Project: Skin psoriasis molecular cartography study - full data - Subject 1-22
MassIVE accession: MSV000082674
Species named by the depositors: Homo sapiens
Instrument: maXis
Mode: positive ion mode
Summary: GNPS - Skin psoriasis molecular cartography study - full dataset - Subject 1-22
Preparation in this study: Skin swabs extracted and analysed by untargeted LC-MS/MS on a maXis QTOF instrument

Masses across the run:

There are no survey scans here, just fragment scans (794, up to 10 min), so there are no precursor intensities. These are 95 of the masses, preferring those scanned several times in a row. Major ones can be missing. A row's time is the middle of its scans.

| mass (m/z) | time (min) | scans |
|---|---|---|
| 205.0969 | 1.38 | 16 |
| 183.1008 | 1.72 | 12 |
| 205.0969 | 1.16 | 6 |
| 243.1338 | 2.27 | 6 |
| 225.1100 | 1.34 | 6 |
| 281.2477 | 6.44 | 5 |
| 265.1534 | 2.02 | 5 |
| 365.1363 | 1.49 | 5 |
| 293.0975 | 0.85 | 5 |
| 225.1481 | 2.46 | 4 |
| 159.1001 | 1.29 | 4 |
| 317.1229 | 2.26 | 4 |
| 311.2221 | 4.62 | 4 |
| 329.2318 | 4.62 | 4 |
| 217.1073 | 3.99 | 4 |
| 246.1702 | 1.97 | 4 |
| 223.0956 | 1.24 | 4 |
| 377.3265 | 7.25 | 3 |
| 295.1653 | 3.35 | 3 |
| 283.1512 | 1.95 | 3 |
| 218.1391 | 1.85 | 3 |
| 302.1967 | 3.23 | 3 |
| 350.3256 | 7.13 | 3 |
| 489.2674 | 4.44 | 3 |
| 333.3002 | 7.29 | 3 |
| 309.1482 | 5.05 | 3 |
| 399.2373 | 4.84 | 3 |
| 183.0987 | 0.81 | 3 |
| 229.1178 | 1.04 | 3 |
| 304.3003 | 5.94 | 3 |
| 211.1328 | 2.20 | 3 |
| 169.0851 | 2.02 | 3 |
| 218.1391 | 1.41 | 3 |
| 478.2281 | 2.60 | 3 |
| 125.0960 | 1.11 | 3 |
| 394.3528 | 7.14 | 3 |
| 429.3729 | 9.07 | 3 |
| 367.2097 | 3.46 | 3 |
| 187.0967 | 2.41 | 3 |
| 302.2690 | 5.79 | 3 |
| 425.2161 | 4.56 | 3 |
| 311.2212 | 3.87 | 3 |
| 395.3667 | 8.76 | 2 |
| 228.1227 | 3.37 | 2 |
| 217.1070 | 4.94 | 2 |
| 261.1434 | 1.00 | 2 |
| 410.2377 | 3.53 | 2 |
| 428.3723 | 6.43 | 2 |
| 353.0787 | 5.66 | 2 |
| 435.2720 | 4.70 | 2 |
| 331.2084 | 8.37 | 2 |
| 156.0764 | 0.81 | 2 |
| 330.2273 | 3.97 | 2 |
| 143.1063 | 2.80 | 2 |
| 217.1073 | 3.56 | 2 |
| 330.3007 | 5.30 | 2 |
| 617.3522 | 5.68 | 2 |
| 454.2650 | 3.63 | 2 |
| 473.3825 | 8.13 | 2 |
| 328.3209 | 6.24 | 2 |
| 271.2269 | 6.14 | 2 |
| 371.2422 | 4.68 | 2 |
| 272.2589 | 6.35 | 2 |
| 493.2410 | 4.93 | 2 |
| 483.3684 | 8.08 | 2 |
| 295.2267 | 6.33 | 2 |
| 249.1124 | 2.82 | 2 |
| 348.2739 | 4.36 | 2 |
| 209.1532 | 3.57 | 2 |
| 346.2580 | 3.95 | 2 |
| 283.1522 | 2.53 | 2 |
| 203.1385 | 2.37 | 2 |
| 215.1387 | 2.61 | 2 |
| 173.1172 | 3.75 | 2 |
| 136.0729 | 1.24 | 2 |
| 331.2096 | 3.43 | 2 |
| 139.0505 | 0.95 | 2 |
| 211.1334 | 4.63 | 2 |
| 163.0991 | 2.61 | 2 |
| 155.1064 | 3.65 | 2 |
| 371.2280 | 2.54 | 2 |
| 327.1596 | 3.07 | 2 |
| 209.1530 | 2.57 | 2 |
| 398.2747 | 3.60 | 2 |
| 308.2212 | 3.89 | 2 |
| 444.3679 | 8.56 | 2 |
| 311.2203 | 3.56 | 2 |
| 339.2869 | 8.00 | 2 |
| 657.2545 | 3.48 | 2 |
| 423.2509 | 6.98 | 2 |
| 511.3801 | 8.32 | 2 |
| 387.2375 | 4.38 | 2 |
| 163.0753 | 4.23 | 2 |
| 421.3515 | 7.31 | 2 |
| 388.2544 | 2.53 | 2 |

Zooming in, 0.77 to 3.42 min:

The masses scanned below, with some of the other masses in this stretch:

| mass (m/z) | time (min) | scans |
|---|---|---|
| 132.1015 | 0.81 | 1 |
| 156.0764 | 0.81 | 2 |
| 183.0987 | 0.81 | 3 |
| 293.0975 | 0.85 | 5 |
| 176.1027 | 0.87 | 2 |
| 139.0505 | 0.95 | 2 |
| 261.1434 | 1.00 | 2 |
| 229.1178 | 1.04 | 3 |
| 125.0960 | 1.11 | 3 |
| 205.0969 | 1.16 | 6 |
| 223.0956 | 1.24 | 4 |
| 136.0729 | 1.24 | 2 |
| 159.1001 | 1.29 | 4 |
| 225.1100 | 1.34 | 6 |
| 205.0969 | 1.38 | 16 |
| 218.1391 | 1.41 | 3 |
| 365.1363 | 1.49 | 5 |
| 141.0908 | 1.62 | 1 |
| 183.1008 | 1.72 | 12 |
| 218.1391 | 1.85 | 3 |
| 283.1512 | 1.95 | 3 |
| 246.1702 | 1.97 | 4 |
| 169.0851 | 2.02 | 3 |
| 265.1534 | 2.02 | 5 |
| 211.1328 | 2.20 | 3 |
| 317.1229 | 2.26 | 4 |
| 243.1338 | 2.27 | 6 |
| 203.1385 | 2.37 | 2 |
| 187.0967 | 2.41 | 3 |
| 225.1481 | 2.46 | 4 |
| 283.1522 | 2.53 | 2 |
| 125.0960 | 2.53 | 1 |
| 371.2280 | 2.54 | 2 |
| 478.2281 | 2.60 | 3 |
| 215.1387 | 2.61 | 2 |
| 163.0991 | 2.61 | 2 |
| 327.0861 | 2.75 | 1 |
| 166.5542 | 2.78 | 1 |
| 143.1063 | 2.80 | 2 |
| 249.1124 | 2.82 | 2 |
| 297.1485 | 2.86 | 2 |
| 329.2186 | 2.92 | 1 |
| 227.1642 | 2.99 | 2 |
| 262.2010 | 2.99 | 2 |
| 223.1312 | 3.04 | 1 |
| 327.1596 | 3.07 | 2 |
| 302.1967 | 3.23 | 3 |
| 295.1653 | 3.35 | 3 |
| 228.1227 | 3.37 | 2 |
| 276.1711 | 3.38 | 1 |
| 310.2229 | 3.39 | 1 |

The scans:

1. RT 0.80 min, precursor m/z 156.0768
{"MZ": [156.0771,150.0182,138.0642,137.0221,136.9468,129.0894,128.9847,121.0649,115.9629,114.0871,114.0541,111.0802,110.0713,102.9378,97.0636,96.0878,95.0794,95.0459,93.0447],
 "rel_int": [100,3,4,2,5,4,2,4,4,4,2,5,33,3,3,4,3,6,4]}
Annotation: Likely formula C6H9N3O2 ([M+H]+, ion C6H10N3O2+).

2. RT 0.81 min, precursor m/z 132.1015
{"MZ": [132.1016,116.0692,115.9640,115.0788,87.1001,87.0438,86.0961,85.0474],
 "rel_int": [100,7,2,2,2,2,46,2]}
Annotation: Likely formula C6H13NO2 ([M+H]+, ion C6H14NO2+). Confidence 0.96. Class: Carboxylic acids and derivatives.
Ranked candidates for C6H13NO2 [M+H]+:
  2-(propylamino)propanoic acid, CCCNC(C)C(=O)O: 0.06
  Leucine, CC(C)CC(N)C(=O)O: 0.06
  something else: 0.88
Peak formulas, by exact mass:
  m/z 132.1016 C6H14NO2+ precursor
  m/z 116.0692 C5H10NO2+ loss of CH4
  m/z 87.0438 C4H7O2+ loss of C2H7N
  m/z 86.0961 C5H12N+ loss of CH2O2

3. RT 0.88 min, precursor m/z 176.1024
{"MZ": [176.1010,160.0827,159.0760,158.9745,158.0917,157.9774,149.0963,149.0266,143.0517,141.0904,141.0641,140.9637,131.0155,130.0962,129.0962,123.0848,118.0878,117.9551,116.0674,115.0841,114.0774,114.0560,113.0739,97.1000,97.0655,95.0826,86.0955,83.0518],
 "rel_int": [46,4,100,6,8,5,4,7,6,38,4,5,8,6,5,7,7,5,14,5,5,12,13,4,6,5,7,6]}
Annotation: Likely formula C6H13N3O3 ([M+H]+, ion C6H14N3O3+). Confidence 1.00. Class: Carboxylic acids and derivatives.
Ranked candidates for C6H13N3O3 [M+H]+:
  Citrulline, NC(=O)NCCCC(N)C(=O)O: 0.34
  3-amino-N-(2-amino-2-oxoethoxy)butanamide, CC(N)CC(=O)NOCC(N)=O: 0.03
  something else: 0.63
Peak formulas, by exact mass:
  m/z 176.1010 C6H14N3O3+ precursor
  m/z 159.0760 C6H11N2O3+ loss of NH3
  m/z 158.0917 C6H12N3O2+ loss of H2O
  m/z 130.0962 C5H12N3O+ loss of CH2O2
  m/z 114.0560 C5H8NO2+ loss of CH6N2O
  m/z 86.0955 C5H12N+ loss of CH2N2O3

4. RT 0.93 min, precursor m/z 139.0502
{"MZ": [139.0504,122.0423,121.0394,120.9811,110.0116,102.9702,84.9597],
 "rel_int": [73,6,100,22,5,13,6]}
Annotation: Likely formula C6H6N2O2 ([M+H]+, ion C6H7N2O2+). Confidence 0.98.
Peak formulas, by exact mass:
  m/z 139.0504 C6H7N2O2+ precursor
  m/z 121.0394 C6H5N2O+ loss of H2O

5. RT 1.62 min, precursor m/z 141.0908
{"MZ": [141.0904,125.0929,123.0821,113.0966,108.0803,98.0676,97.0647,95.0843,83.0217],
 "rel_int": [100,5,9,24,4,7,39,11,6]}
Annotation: Ion formula C8H13O2+; adduct and structure open. Confidence 0.99.
Peak formulas, by exact mass:
  m/z 141.0904 C8H13O2+ precursor
  m/z 113.0966 C7H13O+ loss of CO
  m/z 97.0647 C6H9O+ loss of C2H4O
  m/z 95.0843 C7H11+ loss of CH2O2

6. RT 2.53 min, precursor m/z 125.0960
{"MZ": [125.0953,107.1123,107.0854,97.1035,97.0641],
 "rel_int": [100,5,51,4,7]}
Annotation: Likely formula C8H12O ([M+H]+, ion C8H13O+). Confidence 0.91.
Ranked candidates for C8H12O [M+H]+:
  2,3-Dimethyl-2-cyclohexen-1-one, CC1=C(C)C(=O)CCC1: 0.15
  3,5,5-trimethyl-2-cyclopenten-1-one, CC1=CC(=O)C(C)(C)C1: 0.05
  3,4,4-Trimethyl-2-cyclopenten-1-one, CC1=CC(=O)CC1(C)C: 0.04
  something else: 0.76
Peak formulas, by exact mass:
  m/z 125.0953 C8H13O+ precursor
  m/z 107.0854 C8H11+ loss of H2O
  m/z 97.0641 C6H9O+ loss of C2H4

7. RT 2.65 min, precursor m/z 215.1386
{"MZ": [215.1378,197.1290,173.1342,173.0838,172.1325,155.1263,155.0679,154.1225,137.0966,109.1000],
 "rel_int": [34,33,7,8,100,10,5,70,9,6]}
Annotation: Ion formula C10H19N2O3+; adduct and structure open. Confidence 1.00.
Peak formulas, by exact mass:
  m/z 215.1378 C10H19N2O3+ precursor
  m/z 197.1290 C10H17N2O2+ loss of H2O
  m/z 172.1325 C9H18NO2+ loss of HNCO
  m/z 154.1225 C9H16NO+ loss of CH3NO2
  m/z 137.0966 C9H13O+ loss of CH6N2O2
  m/z 109.1000 C8H13+

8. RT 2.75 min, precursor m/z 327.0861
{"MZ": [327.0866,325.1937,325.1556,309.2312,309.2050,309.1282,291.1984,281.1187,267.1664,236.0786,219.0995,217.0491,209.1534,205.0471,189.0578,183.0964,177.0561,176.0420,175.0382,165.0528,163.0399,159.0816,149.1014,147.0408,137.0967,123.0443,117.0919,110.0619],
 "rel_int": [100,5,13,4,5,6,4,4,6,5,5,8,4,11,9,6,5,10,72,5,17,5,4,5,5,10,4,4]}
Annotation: Ion formula C18H15O6+; adduct and structure open. Confidence 0.92.
Peak formulas, by exact mass:
  m/z 327.0866 C18H15O6+ precursor
  m/z 217.0491 C12H9O4+
  m/z 175.0382 C10H7O3+
  m/z 163.0399 C9H7O3+
  m/z 123.0443 C7H7O2+

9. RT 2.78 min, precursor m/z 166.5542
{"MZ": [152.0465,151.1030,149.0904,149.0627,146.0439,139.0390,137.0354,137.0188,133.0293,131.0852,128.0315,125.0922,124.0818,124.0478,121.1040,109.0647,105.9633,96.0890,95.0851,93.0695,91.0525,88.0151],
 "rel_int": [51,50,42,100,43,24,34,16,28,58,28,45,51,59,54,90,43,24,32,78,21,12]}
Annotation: Not annotated.

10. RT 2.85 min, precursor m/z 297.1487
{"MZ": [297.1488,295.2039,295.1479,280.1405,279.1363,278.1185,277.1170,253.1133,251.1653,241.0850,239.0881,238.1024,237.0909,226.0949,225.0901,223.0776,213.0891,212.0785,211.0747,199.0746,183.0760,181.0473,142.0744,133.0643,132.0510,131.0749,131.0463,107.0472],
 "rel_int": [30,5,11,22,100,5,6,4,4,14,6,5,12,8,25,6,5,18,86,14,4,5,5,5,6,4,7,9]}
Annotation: Likely formula C19H20O3 ([M+H]+, ion C19H21O3+). Confidence 0.95.
Ranked candidates for C19H20O3 [M+H]+:
  Acerogenin L, O=C1CCCCc2ccc(cc2)Oc2cc(ccc2O)CC1: 0.11
  Oc1ccc2cc1Oc1ccc(cc1)CCC(O)CCC=C2 (in silico): 0.05
  something else: 0.84
Peak formulas, by exact mass:
  m/z 297.1488 C19H21O3+ precursor
  m/z 279.1363 C19H19O2+ loss of H2O
  m/z 241.0850 C15H13O3+ loss of C4H8
  m/z 237.0909 C16H13O2+ loss of C3H8O
  m/z 225.0901 C15H13O2+ loss of C4H8O
  m/z 213.0891 C14H13O2+ loss of C5H8O
  m/z 211.0747 C14H11O2+ loss of C5H10O
  m/z 199.0746 C13H11O2+ loss of C6H10O
  m/z 133.0643 C9H9O+

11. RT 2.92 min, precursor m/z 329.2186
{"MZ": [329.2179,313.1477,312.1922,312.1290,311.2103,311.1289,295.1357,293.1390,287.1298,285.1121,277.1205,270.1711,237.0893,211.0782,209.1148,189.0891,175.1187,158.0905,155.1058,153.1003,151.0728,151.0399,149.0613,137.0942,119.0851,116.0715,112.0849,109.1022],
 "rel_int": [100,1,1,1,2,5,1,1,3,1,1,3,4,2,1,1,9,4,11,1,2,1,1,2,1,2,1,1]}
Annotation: Likely formula C15H28N4O4 ([M+H]+, ion C15H29N4O4+). Confidence 0.95. Class: Carboxylic acids and derivatives.
Peak formulas, by exact mass:
  m/z 312.1922 C15H26N3O4+ loss of NH3
  m/z 270.1711 C14H24NO4+ loss of CH5N3
  m/z 209.1148 C10H15N3O2+•
  m/z 175.1187 C6H15N4O2+
  m/z 155.1058 C9H15O2+
  m/z 151.0728 C7H9N3O+•
  m/z 151.0399 C8H7O3+
  m/z 137.0942 C7H11N3+•
  m/z 119.0851 C9H11+
  m/z 116.0715 C5H10NO2+

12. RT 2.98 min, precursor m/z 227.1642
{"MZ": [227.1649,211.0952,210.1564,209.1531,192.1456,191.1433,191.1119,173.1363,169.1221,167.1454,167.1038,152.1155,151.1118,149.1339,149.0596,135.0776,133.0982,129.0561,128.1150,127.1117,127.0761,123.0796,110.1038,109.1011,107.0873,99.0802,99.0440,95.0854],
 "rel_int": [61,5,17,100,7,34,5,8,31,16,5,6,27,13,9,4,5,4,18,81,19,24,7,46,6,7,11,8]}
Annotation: Ion formula C13H23O3+; adduct and structure open. Confidence 1.00.
Peak formulas, by exact mass:
  m/z 227.1649 C13H23O3+ precursor
  m/z 209.1531 C13H21O2+ loss of H2O
  m/z 191.1433 C13H19O+ loss of 2 H2O
  m/z 169.1221 C10H17O2+ loss of C3H6O
  m/z 151.1118 C10H15O+ loss of C3H8O2
  m/z 127.1117 C8H15O+
  m/z 127.0761 C7H11O2+
  m/z 123.0796 C8H11O+
  m/z 109.1011 C8H13+
  m/z 99.0802 C6H11O+
  m/z 99.0440 C5H7O2+
  m/z 95.0854 C7H11+

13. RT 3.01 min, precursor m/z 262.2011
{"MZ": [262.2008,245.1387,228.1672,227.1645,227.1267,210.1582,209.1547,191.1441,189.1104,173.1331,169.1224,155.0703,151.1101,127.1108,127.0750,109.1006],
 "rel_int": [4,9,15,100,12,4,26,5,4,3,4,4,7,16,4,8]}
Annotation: Likely formula C13H24O4 ([M+NH4]+, ion C13H28NO4+). Confidence 0.98.
Peak formulas, by exact mass:
  m/z 262.2008 C13H28NO4+ precursor
  m/z 227.1645 C13H23O3+ loss of H2O + NH3
  m/z 209.1547 C13H21O2+ loss of 2 H2O + NH3
  m/z 169.1224 C10H17O2+
  m/z 127.1108 C8H15O+
  m/z 127.0750 C7H11O2+
  m/z 109.1006 C8H13+

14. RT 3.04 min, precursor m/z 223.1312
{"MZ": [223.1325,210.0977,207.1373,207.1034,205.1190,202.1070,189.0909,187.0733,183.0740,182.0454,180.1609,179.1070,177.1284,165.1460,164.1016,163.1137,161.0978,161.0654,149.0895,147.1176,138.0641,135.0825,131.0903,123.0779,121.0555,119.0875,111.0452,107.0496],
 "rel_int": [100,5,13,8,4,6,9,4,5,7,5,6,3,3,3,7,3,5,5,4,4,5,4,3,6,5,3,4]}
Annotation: Best ion formula, uncertain: C13H19O3+. This spectrum alone may not be enough to confirm it.

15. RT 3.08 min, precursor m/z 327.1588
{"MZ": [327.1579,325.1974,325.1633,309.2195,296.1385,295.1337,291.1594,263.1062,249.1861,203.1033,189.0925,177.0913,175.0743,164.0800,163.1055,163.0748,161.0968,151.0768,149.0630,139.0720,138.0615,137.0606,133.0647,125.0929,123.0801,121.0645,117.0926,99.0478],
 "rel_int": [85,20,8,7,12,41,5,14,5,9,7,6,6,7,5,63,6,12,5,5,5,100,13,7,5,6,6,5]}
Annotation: Ion formula C20H23O4+; adduct and structure open. Confidence 1.00.
Peak formulas, by exact mass:
  m/z 327.1579 C20H23O4+ precursor
  m/z 295.1337 C19H19O3+ loss of CH4O
  m/z 263.1062 C18H15O2+
  m/z 177.0913 C11H13O2+
  m/z 175.0743 C11H11O2+
  m/z 163.0748 C10H11O2+
  m/z 161.0968 C11H13O+
  m/z 137.0606 C8H9O2+
  m/z 133.0647 C9H9O+
  m/z 123.0801 C8H11O+
  m/z 121.0645 C8H9O+

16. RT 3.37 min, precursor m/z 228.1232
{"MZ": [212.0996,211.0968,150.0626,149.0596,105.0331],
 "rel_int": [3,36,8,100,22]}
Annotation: Ion formula C11H18NO4+; adduct and structure open. Confidence 1.00. Class: Benzene and substituted derivatives.
Peak formulas, by exact mass:
  m/z 211.0968 C11H15O4+ loss of NH3
  m/z 149.0596 C9H9O2+
  m/z 105.0331 C7H5O+

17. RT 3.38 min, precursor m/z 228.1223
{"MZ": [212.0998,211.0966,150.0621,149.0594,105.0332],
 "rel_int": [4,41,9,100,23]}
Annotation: Ion formula C11H18NO4+; adduct and structure open. Confidence 1.00. Class: Benzene and substituted derivatives.
Peak formulas, by exact mass:
  m/z 211.0966 C11H15O4+ loss of NH3
  m/z 149.0594 C9H9O2+
  m/z 105.0332 C7H5O+

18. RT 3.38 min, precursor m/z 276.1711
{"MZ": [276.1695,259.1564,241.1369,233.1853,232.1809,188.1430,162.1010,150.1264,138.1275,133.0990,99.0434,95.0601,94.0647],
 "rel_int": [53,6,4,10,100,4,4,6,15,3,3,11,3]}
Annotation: Ion formula C15H22N3O2+; adduct and structure open. Confidence 0.95.
Ranked candidates for C15H21N3O2 [M+H]+:
  CCCCCc1cccn1C(Cc1cnc[nH]1)C(=O)O (in silico): 0.12
  something else: 0.88
Peak formulas, by exact mass:
  m/z 276.1695 C15H22N3O2+ precursor
  m/z 232.1809 C14H22N3+ loss of CO2
  m/z 188.1430 C13H18N+ loss of C2H4N2O2
  m/z 150.1264 C10H16N+
  m/z 138.1275 C9H16N+
  m/z 95.0601 C5H7N2+

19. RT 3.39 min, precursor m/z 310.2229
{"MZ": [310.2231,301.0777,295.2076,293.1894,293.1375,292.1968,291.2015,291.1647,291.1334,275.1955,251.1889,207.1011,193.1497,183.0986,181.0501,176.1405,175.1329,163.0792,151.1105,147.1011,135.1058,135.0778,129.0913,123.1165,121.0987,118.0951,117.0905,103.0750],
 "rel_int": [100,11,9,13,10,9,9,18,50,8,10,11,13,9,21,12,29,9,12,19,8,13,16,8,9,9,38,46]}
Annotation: By mass alone: 123.1165 C9H15+.

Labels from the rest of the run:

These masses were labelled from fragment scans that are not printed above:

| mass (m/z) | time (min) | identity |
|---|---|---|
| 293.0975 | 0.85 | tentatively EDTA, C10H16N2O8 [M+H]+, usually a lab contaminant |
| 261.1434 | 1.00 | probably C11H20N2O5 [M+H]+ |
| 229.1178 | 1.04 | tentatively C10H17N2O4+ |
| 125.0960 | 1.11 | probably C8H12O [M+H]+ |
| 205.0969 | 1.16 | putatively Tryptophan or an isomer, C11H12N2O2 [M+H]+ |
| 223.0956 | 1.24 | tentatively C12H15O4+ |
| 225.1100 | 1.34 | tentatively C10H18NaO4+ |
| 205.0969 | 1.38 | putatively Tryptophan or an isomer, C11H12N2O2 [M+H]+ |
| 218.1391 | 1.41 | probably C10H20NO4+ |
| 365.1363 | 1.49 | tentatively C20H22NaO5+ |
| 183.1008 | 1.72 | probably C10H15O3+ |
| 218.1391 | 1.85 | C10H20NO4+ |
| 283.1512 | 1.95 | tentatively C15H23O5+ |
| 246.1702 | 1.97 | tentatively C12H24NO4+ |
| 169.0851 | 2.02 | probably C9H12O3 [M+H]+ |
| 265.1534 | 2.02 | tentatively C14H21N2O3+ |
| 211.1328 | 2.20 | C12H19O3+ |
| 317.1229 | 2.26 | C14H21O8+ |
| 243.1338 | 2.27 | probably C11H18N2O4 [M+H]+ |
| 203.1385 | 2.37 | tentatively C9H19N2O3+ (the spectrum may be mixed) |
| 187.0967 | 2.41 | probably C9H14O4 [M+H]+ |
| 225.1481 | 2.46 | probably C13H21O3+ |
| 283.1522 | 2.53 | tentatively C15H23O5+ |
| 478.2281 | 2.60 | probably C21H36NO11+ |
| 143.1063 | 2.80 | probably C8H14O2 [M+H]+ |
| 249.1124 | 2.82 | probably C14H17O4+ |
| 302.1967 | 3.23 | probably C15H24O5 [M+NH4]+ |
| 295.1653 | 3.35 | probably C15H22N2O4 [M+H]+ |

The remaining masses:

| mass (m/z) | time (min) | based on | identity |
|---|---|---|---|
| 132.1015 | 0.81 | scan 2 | probably C6H13NO2 [M+H]+ |
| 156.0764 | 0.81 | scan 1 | probably C6H9N3O2 [M+H]+ |
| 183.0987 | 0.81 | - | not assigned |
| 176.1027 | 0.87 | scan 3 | probably C6H13N3O3 [M+H]+ |
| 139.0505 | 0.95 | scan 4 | probably C6H6N2O2 [M+H]+ |
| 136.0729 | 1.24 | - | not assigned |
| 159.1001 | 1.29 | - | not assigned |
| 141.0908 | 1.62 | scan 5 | C8H13O2+ |
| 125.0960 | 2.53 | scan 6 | probably C8H12O [M+H]+ |
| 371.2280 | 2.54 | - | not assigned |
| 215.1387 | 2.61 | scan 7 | C10H19N2O3+ |
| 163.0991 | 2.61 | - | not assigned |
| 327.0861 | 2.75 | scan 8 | C18H15O6+ |
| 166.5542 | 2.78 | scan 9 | not assigned |
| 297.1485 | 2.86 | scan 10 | probably C19H20O3 [M+H]+ |
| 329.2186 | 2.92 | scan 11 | probably C15H28N4O4 [M+H]+ |
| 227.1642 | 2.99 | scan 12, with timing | probably [M+H-H2O]+ of the molecule that gives 262.2010 (C13H24O4) |
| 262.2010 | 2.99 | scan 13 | probably C13H24O4 [M+NH4]+ |
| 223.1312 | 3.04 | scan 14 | tentatively C13H19O3+ |
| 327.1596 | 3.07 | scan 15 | C20H23O4+ |
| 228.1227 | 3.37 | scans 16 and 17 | C11H18NO4+ |
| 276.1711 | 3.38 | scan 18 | C15H22N3O2+ |
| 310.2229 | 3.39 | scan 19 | not assigned |

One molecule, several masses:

- At 2.99 min, 2 masses probably come from one molecule, C13H24O4: 262.2010 [M+NH4]+ and 227.1642 [M+H-H2O]+.